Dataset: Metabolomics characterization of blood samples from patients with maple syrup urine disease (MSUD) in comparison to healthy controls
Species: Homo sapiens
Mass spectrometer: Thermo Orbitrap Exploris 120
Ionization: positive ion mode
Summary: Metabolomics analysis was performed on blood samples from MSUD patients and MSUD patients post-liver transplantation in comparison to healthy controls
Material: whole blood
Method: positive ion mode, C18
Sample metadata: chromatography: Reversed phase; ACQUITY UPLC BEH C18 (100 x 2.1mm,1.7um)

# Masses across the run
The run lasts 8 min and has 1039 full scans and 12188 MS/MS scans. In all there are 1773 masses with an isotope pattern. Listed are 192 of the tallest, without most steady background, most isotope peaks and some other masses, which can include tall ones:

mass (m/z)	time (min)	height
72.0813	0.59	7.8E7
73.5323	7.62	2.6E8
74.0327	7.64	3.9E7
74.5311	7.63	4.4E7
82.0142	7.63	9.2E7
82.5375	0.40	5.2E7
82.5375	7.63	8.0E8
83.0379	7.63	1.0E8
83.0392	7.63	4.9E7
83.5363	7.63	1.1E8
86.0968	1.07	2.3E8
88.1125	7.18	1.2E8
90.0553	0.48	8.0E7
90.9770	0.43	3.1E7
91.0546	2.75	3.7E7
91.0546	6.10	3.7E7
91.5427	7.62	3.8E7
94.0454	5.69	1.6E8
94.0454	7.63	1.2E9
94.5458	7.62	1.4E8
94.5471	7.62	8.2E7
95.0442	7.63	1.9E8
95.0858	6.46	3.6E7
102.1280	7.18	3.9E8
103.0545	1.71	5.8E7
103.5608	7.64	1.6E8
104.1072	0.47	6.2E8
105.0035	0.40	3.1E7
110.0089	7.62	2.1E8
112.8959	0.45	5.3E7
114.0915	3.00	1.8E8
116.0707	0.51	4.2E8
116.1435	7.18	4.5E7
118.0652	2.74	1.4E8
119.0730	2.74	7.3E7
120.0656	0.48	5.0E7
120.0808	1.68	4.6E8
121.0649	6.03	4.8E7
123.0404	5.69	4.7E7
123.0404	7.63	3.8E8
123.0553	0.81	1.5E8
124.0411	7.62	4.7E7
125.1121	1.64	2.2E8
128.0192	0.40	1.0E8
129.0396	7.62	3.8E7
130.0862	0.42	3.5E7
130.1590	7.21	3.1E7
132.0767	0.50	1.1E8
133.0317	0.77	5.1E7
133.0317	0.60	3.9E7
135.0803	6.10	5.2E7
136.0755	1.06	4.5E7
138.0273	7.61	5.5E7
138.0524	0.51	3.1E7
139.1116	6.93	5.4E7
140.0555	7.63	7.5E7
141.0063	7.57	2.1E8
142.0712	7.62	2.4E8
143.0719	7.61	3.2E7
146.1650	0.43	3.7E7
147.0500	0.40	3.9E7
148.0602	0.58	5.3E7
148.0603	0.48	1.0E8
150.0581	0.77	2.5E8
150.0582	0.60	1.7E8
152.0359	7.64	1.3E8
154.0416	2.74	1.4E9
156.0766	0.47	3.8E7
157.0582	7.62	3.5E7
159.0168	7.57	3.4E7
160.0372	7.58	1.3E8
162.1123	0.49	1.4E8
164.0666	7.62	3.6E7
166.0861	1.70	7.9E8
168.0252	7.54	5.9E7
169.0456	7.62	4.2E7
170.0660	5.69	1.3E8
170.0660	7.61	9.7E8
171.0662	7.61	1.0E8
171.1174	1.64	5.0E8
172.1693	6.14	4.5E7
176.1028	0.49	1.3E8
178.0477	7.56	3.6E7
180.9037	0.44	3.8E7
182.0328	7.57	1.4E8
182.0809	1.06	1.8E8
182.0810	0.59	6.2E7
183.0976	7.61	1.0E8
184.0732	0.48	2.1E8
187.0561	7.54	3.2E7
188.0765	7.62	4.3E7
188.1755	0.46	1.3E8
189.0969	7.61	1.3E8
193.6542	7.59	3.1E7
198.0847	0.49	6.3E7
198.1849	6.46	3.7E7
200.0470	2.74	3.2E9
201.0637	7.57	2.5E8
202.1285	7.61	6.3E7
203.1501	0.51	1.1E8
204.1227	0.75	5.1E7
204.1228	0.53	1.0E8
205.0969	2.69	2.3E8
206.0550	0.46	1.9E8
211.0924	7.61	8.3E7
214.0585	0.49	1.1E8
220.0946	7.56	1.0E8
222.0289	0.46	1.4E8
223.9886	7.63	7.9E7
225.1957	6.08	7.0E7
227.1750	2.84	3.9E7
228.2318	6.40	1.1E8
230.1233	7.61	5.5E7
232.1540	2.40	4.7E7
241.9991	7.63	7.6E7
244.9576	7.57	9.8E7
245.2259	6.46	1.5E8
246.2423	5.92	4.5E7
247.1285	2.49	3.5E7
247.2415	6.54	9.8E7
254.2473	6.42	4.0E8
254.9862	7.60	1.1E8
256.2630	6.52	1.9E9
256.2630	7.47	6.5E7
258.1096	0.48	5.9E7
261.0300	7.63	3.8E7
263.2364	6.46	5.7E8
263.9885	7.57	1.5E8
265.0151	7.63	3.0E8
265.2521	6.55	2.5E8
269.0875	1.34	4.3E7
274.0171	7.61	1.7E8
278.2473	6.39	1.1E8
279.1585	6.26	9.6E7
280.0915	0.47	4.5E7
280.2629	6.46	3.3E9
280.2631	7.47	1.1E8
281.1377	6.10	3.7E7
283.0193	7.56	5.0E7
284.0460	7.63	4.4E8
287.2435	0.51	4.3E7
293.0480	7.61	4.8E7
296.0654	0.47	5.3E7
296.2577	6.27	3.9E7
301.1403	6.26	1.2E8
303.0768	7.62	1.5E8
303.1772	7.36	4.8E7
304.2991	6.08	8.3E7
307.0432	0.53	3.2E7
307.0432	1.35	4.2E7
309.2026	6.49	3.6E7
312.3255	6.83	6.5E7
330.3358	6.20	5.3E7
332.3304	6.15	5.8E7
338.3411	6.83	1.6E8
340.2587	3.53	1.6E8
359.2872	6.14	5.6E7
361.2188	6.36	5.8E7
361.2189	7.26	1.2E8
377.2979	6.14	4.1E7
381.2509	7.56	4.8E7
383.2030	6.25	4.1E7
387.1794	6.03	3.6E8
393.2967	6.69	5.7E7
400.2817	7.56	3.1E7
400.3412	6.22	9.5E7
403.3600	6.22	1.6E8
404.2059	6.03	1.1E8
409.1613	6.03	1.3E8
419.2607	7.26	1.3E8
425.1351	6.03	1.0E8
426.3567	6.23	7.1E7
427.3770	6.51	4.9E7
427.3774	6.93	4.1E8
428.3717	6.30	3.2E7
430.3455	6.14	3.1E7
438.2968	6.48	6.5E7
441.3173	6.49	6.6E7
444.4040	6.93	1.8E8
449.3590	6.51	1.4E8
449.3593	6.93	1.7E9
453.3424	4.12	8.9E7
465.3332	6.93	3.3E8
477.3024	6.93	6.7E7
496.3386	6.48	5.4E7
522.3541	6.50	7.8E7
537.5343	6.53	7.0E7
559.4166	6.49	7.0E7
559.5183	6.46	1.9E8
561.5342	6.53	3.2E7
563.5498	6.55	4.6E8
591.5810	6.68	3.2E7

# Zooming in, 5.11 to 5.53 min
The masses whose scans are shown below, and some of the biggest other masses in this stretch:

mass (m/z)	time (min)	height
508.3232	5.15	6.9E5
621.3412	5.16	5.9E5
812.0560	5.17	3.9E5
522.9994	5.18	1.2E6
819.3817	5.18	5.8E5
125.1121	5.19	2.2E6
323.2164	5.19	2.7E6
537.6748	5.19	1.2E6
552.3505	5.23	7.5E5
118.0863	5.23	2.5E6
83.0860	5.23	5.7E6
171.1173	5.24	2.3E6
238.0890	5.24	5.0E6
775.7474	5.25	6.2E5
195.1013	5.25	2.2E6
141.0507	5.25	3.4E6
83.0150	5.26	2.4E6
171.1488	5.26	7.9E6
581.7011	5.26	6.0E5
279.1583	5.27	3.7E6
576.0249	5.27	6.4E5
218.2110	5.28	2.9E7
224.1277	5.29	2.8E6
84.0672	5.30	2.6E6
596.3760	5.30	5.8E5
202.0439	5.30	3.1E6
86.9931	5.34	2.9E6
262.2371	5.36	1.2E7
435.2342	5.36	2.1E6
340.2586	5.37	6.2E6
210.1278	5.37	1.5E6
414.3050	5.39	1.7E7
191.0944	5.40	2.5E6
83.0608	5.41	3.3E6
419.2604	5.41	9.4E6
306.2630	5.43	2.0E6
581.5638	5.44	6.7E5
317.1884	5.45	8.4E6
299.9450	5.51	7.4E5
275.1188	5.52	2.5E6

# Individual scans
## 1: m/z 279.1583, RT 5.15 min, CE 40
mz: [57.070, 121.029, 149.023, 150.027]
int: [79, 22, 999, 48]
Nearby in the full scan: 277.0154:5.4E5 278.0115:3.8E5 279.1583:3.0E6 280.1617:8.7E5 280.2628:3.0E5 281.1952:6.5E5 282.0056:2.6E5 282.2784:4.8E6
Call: Tentatively Dibutyl phthalate, CCCCOC(=O)c1ccccc1C(=O)OCCCC or a related isomer (C16H22O4, [M+H]+).
Peaks:
- 57.070: C4H9+
- 149.023: C8H5O3+

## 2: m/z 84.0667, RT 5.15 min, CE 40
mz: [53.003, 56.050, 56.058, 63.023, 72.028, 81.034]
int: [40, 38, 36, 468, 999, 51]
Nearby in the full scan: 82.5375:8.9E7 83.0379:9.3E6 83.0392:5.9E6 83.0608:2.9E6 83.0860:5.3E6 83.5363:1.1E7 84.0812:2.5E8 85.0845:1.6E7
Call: No formula scored well. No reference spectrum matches. The spectrum may be mixed.

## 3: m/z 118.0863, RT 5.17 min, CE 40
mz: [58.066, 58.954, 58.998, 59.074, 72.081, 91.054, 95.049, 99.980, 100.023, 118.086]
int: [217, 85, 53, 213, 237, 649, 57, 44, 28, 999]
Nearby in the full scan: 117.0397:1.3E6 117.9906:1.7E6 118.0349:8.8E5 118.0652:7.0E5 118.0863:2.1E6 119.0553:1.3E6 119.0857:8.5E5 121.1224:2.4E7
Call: The ion is C5H12NO2+. The spectrum may be mixed.

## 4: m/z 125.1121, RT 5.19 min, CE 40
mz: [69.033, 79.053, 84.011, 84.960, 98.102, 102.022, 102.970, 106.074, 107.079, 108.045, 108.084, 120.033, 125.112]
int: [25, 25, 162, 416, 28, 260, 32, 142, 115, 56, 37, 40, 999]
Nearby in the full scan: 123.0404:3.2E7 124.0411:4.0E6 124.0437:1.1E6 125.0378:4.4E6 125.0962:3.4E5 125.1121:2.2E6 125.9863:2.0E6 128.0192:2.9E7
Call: No formula scored well. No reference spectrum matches. The spectrum may be mixed.

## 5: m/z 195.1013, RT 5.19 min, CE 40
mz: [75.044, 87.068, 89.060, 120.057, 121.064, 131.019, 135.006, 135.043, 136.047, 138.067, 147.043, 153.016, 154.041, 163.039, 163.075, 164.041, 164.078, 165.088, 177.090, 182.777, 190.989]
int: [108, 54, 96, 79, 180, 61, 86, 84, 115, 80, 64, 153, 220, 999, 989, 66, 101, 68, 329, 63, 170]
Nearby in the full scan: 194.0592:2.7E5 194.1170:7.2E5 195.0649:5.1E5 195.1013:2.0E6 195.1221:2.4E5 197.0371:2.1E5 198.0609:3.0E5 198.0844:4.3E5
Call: Ion C11H15O3+, likely [M+H]+ of C11H14O3; structure open.

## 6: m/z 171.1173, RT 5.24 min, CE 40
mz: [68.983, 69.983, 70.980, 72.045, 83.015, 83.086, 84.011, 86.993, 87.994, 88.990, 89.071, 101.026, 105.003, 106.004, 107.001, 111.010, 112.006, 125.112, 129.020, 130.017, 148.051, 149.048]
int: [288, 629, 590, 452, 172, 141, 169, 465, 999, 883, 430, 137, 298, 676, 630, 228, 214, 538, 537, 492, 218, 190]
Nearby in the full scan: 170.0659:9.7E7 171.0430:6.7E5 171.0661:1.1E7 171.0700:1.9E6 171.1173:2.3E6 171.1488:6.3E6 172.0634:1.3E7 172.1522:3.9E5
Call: Precursor loses CH2O2 to 125.112. No formula scored well. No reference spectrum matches. The spectrum may be mixed.

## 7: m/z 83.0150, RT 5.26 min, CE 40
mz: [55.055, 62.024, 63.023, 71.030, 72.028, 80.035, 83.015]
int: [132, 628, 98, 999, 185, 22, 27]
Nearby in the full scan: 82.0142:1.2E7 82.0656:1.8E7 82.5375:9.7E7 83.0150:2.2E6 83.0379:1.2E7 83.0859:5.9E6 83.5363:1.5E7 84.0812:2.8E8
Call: No formula scored well. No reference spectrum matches. The spectrum may be mixed.

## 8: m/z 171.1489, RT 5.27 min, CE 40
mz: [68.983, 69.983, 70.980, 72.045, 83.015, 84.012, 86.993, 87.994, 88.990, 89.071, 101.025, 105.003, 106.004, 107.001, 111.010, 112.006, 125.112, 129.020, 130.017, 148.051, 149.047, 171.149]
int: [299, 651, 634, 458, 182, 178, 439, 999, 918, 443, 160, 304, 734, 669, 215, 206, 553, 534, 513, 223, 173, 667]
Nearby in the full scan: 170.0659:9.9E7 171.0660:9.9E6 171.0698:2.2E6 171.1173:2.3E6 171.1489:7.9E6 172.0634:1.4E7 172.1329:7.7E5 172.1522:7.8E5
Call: Ion formula probably C9H19N2O+. The call may need more than this one scan. Much of the strong signal is not assigned to this ion. The spectrum may be mixed.

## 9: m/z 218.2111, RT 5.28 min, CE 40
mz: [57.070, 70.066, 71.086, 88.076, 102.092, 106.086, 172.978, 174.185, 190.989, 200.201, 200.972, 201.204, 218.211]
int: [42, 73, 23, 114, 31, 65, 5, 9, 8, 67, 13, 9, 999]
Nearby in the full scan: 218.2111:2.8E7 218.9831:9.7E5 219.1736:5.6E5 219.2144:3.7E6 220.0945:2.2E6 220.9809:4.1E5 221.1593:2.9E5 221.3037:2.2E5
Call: Tentatively 2-[2-hydroxyethyl(octyl)amino]ethanol, CCCCCCCCN(CCO)CCO (C12H27NO2, [M+H]+).
Peaks:
- 57.070: C4H9+
- 70.066: C4H8N+
- 71.086: C5H11+
- 88.076: C4H10NO+
- 102.092: C5H12NO+
- 106.086: C4H12NO2+
- 174.185: C10H24NO+
- 200.201: C12H26NO+
- 218.211: precursor
Ranked candidates:
- 2-[2-hydroxyethyl(octyl)amino]ethanol, CCCCCCCCN(CCO)CCO as [M+H]+ (60%)
- Dodecanoic acid, CCCCCCCCCCCC(=O)O as [M+NH4]+ (7%)
- something else (33%)

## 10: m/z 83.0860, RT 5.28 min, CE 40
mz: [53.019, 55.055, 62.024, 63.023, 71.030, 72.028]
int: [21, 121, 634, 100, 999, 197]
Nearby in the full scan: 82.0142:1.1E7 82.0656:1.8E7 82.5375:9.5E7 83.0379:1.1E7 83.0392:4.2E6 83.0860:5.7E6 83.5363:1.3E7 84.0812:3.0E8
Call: Fragments with one fitting formula: 55.055 C4H7+. No formula scored well. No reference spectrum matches. The spectrum may be mixed.

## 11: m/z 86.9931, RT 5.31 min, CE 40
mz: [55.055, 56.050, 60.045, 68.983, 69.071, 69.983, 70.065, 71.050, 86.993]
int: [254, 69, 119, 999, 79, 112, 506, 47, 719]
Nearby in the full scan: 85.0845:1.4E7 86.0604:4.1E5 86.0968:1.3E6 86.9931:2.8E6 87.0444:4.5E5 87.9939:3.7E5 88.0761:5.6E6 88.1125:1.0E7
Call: Precursor loses H2O to 68.983. No formula scored well. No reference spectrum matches.

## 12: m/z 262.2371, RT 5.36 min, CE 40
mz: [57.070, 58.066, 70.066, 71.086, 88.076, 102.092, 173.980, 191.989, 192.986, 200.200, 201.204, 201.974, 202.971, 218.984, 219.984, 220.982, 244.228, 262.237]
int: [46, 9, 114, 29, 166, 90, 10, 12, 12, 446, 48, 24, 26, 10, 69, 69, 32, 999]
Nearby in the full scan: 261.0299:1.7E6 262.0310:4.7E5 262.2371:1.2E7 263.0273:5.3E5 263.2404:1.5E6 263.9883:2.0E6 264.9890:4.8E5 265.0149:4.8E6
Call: Tentatively 2-[2-(2-hydroxyethoxy)ethyl-octylamino]ethanol, CCCCCCCCN(CCO)CCOCCO (C14H31NO3, [M+H]+).
Peaks:
- 57.070: C4H9+
- 70.066: C4H8N+
- 71.086: C5H11+
- 88.076: C4H10NO+
- 102.092: C5H12NO+
- 200.200: C12H26NO+
- 244.228: C14H30NO2+
- 262.237: precursor
Ranked candidates for C14H31NO3 [M+H]+:
- 2-[2-(2-hydroxyethoxy)ethyl-octylamino]ethanol, CCCCCCCCN(CCO)CCOCCO (69%)
- something else (31%)

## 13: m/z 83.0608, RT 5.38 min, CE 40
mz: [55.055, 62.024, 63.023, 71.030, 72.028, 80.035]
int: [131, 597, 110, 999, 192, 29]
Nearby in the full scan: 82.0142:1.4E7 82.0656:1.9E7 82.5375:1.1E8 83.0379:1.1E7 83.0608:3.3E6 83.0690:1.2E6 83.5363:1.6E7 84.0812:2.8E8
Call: Fragments with one fitting formula: 55.055 C4H7+. No formula scored well. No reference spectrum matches. The spectrum may be mixed.

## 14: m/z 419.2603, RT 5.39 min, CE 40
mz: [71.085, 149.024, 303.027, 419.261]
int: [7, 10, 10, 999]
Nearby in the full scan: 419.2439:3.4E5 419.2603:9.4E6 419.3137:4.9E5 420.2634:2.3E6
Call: The ion is C19H40NaO8+. This ion alone may not settle the call.

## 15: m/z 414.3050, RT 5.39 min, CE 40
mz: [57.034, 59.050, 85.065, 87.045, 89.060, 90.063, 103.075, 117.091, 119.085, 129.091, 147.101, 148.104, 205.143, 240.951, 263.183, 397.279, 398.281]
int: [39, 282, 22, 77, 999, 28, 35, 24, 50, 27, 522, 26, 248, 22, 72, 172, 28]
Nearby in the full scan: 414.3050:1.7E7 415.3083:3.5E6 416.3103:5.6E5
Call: Ion C19H44NO8+, likely [M+NH4]+ of C19H40O8; structure open.
Peaks:
- 59.050: C3H7O+
- 87.045: C4H7O2+
- 89.060: C4H9O2+
- 119.085: C9H11+
- 147.101: C7H15O3+
- 205.143: C10H21O4+
- 397.279: C19H41O8+

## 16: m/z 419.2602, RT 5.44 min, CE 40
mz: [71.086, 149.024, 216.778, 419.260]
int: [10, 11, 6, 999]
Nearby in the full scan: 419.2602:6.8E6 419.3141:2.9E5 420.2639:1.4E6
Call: Ion formula probably C19H40NaO8+. This ion alone may not settle the call.

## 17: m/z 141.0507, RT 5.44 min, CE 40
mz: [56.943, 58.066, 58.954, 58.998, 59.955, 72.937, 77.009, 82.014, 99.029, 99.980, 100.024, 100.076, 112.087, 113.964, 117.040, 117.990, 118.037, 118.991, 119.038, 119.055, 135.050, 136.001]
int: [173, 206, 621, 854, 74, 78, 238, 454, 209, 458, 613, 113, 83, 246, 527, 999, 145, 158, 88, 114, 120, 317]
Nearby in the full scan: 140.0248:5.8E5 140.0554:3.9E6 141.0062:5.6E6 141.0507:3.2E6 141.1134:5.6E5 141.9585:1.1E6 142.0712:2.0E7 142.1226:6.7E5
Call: Likely magnesium adduct ion: MgC4H9N2O2+. The spectrum may be mixed.

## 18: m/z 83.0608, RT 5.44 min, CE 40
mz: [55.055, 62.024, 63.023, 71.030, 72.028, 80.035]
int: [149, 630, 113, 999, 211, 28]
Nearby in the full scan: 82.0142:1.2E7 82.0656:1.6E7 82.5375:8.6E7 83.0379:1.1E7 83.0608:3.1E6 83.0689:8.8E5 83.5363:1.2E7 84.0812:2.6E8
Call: Fragments with one fitting formula: 55.055 C4H7+. No formula scored well. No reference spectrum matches. The spectrum may be mixed.

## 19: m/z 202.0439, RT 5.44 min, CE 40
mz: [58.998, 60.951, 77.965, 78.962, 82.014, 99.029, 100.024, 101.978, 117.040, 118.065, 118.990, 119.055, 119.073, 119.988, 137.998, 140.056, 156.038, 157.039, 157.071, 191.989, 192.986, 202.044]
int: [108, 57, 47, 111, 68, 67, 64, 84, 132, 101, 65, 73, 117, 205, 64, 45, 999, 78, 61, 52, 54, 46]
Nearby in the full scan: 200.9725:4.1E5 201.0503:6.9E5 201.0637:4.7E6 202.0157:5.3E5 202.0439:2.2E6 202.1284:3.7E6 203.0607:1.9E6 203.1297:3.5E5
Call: The ion is C9H11ClNO2+. The selected precursor is its M+2 isotope peak. The spectrum may be mixed.

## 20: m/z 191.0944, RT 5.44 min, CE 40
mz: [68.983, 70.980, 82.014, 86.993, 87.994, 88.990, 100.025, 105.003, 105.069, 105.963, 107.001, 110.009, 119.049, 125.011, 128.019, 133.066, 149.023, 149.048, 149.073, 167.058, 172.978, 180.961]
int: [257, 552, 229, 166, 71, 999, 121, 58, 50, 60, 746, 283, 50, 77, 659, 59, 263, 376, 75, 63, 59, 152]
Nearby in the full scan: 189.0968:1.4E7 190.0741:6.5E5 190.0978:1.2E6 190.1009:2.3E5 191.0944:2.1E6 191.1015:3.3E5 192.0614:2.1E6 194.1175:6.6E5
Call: Precursor loses C3H6 to 149.048. Fragments with one fitting formula: 119.049 C8H7O+. No formula scored well. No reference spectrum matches.

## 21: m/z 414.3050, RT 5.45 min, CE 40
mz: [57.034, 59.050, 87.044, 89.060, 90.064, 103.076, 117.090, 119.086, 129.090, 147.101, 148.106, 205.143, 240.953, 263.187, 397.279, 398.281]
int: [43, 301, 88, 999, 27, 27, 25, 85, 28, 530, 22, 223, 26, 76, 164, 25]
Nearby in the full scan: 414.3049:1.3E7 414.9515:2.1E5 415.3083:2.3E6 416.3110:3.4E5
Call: Ion C19H44NO8+, likely [M+NH4]+ of C19H40O8; structure open.
Peaks:
- 57.034: C3H5O+
- 59.050: C3H7O+
- 87.044: C4H7O2+
- 89.060: C4H9O2+
- 119.086: C9H11+
- 147.101: C7H15O3+
- 205.143: C10H21O4+
- 397.279: C19H41O8+

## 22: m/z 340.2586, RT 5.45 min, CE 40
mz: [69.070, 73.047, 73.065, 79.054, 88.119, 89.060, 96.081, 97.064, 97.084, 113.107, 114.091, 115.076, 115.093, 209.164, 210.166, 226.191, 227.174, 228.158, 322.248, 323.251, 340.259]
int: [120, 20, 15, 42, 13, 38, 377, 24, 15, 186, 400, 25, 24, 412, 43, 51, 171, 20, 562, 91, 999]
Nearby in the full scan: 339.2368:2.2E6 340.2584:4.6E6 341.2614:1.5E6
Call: Likely O=C1CCCCCNC(=O)CCCCCNC(=O)CCCCCN1 (C18H33N3O3, [M+H]+).
Peaks:
- 69.070: C5H9+
- 79.054: C6H7+
- 96.081: C6H10N+
- 97.064: C6H9O+
- 113.107: C6H13N2+
- 114.091: C6H12NO+
- 115.076: C6H11O2+
- 209.164: C12H21N2O+
- 226.191: C12H24N3O+
- 322.248: C18H32N3O2+
- 340.259: precursor
Ranked candidates for C18H33N3O3 [M+H]+:
- O=C1CCCCCNC(=O)CCCCCNC(=O)CCCCCN1 (75%)
- something else (25%)

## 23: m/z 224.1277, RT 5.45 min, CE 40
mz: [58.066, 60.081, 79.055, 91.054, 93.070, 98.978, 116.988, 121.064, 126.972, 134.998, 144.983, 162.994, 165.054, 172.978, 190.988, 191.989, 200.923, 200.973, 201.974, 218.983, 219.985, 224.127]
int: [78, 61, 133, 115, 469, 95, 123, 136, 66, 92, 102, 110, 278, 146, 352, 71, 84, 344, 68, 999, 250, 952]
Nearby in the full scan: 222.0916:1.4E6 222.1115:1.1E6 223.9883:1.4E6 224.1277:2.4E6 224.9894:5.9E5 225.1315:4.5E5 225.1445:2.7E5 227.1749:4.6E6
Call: Ion formula probably C12H18NO3+. Much of the strong signal is not assigned to this ion.

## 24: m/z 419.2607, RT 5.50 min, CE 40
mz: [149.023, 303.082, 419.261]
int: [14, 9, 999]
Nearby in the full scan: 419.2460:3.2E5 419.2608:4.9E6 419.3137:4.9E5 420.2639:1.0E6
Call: Ion formula probably C19H40NaO8+. This ion alone may not settle the call.

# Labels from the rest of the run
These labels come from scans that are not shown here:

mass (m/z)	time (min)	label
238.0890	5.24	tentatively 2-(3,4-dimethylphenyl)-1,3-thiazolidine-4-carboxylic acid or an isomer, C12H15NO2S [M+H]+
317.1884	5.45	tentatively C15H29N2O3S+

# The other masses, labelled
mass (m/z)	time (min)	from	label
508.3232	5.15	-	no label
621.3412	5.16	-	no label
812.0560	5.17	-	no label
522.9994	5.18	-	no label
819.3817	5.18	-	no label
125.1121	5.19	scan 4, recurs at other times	no label (perhaps background, or a peak's tail)
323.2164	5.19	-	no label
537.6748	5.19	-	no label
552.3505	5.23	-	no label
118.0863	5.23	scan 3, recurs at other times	probably C5H12NO2+ (the spectrum may be mixed) (perhaps background, or a peak's tail)
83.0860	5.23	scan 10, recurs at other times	no label (perhaps background, or a peak's tail)
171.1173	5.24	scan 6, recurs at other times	no label (perhaps background, or a peak's tail)
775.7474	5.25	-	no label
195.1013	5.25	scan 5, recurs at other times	probably C11H14O3 [M+H]+ (perhaps background, or a peak's tail)
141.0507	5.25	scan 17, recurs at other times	probably a magnesium adduct ion (perhaps background, or a peak's tail)
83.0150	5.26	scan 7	no label
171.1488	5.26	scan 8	tentatively C9H19N2O+ (the spectrum may be mixed)
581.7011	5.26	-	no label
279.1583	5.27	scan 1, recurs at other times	tentatively Dibutyl phthalate or an isomer, C16H22O4 [M+H]+, usually a lab contaminant (perhaps background, or a peak's tail)
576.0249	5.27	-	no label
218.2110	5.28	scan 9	tentatively 2-[2-hydroxyethyl(octyl)amino]ethanol, C12H27NO2 [M+H]+, usually a lab contaminant
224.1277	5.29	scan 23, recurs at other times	tentatively C12H18NO3+ (the spectrum may be mixed) (perhaps background, or a peak's tail)
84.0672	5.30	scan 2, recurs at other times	no label (perhaps background, or a peak's tail)
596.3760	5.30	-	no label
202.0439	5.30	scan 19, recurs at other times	perhaps an isotope peak of C9H11ClNO2+ (perhaps background, or a peak's tail)
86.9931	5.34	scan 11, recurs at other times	no label (perhaps background, or a peak's tail)
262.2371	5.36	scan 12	tentatively 2-[2-(2-hydroxyethoxy)ethyl-octylamino]ethanol, C14H31NO3 [M+H]+, usually a lab contaminant
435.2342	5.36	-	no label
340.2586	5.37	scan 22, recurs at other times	likely O=C1CCCCCNC(=O)CCCCCNC(=O)CCCCCN1, C18H33N3O3 [M+H]+, usually a lab contaminant (perhaps background, or a peak's tail)
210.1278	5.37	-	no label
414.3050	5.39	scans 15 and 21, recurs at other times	probably C19H40O8 [M+NH4]+ (perhaps background, or a peak's tail)
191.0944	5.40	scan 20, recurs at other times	no label (perhaps background, or a peak's tail)
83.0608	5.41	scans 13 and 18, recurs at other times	no label (perhaps background, or a peak's tail)
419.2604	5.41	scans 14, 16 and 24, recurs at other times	probably C19H40NaO8+ (perhaps background, or a peak's tail)
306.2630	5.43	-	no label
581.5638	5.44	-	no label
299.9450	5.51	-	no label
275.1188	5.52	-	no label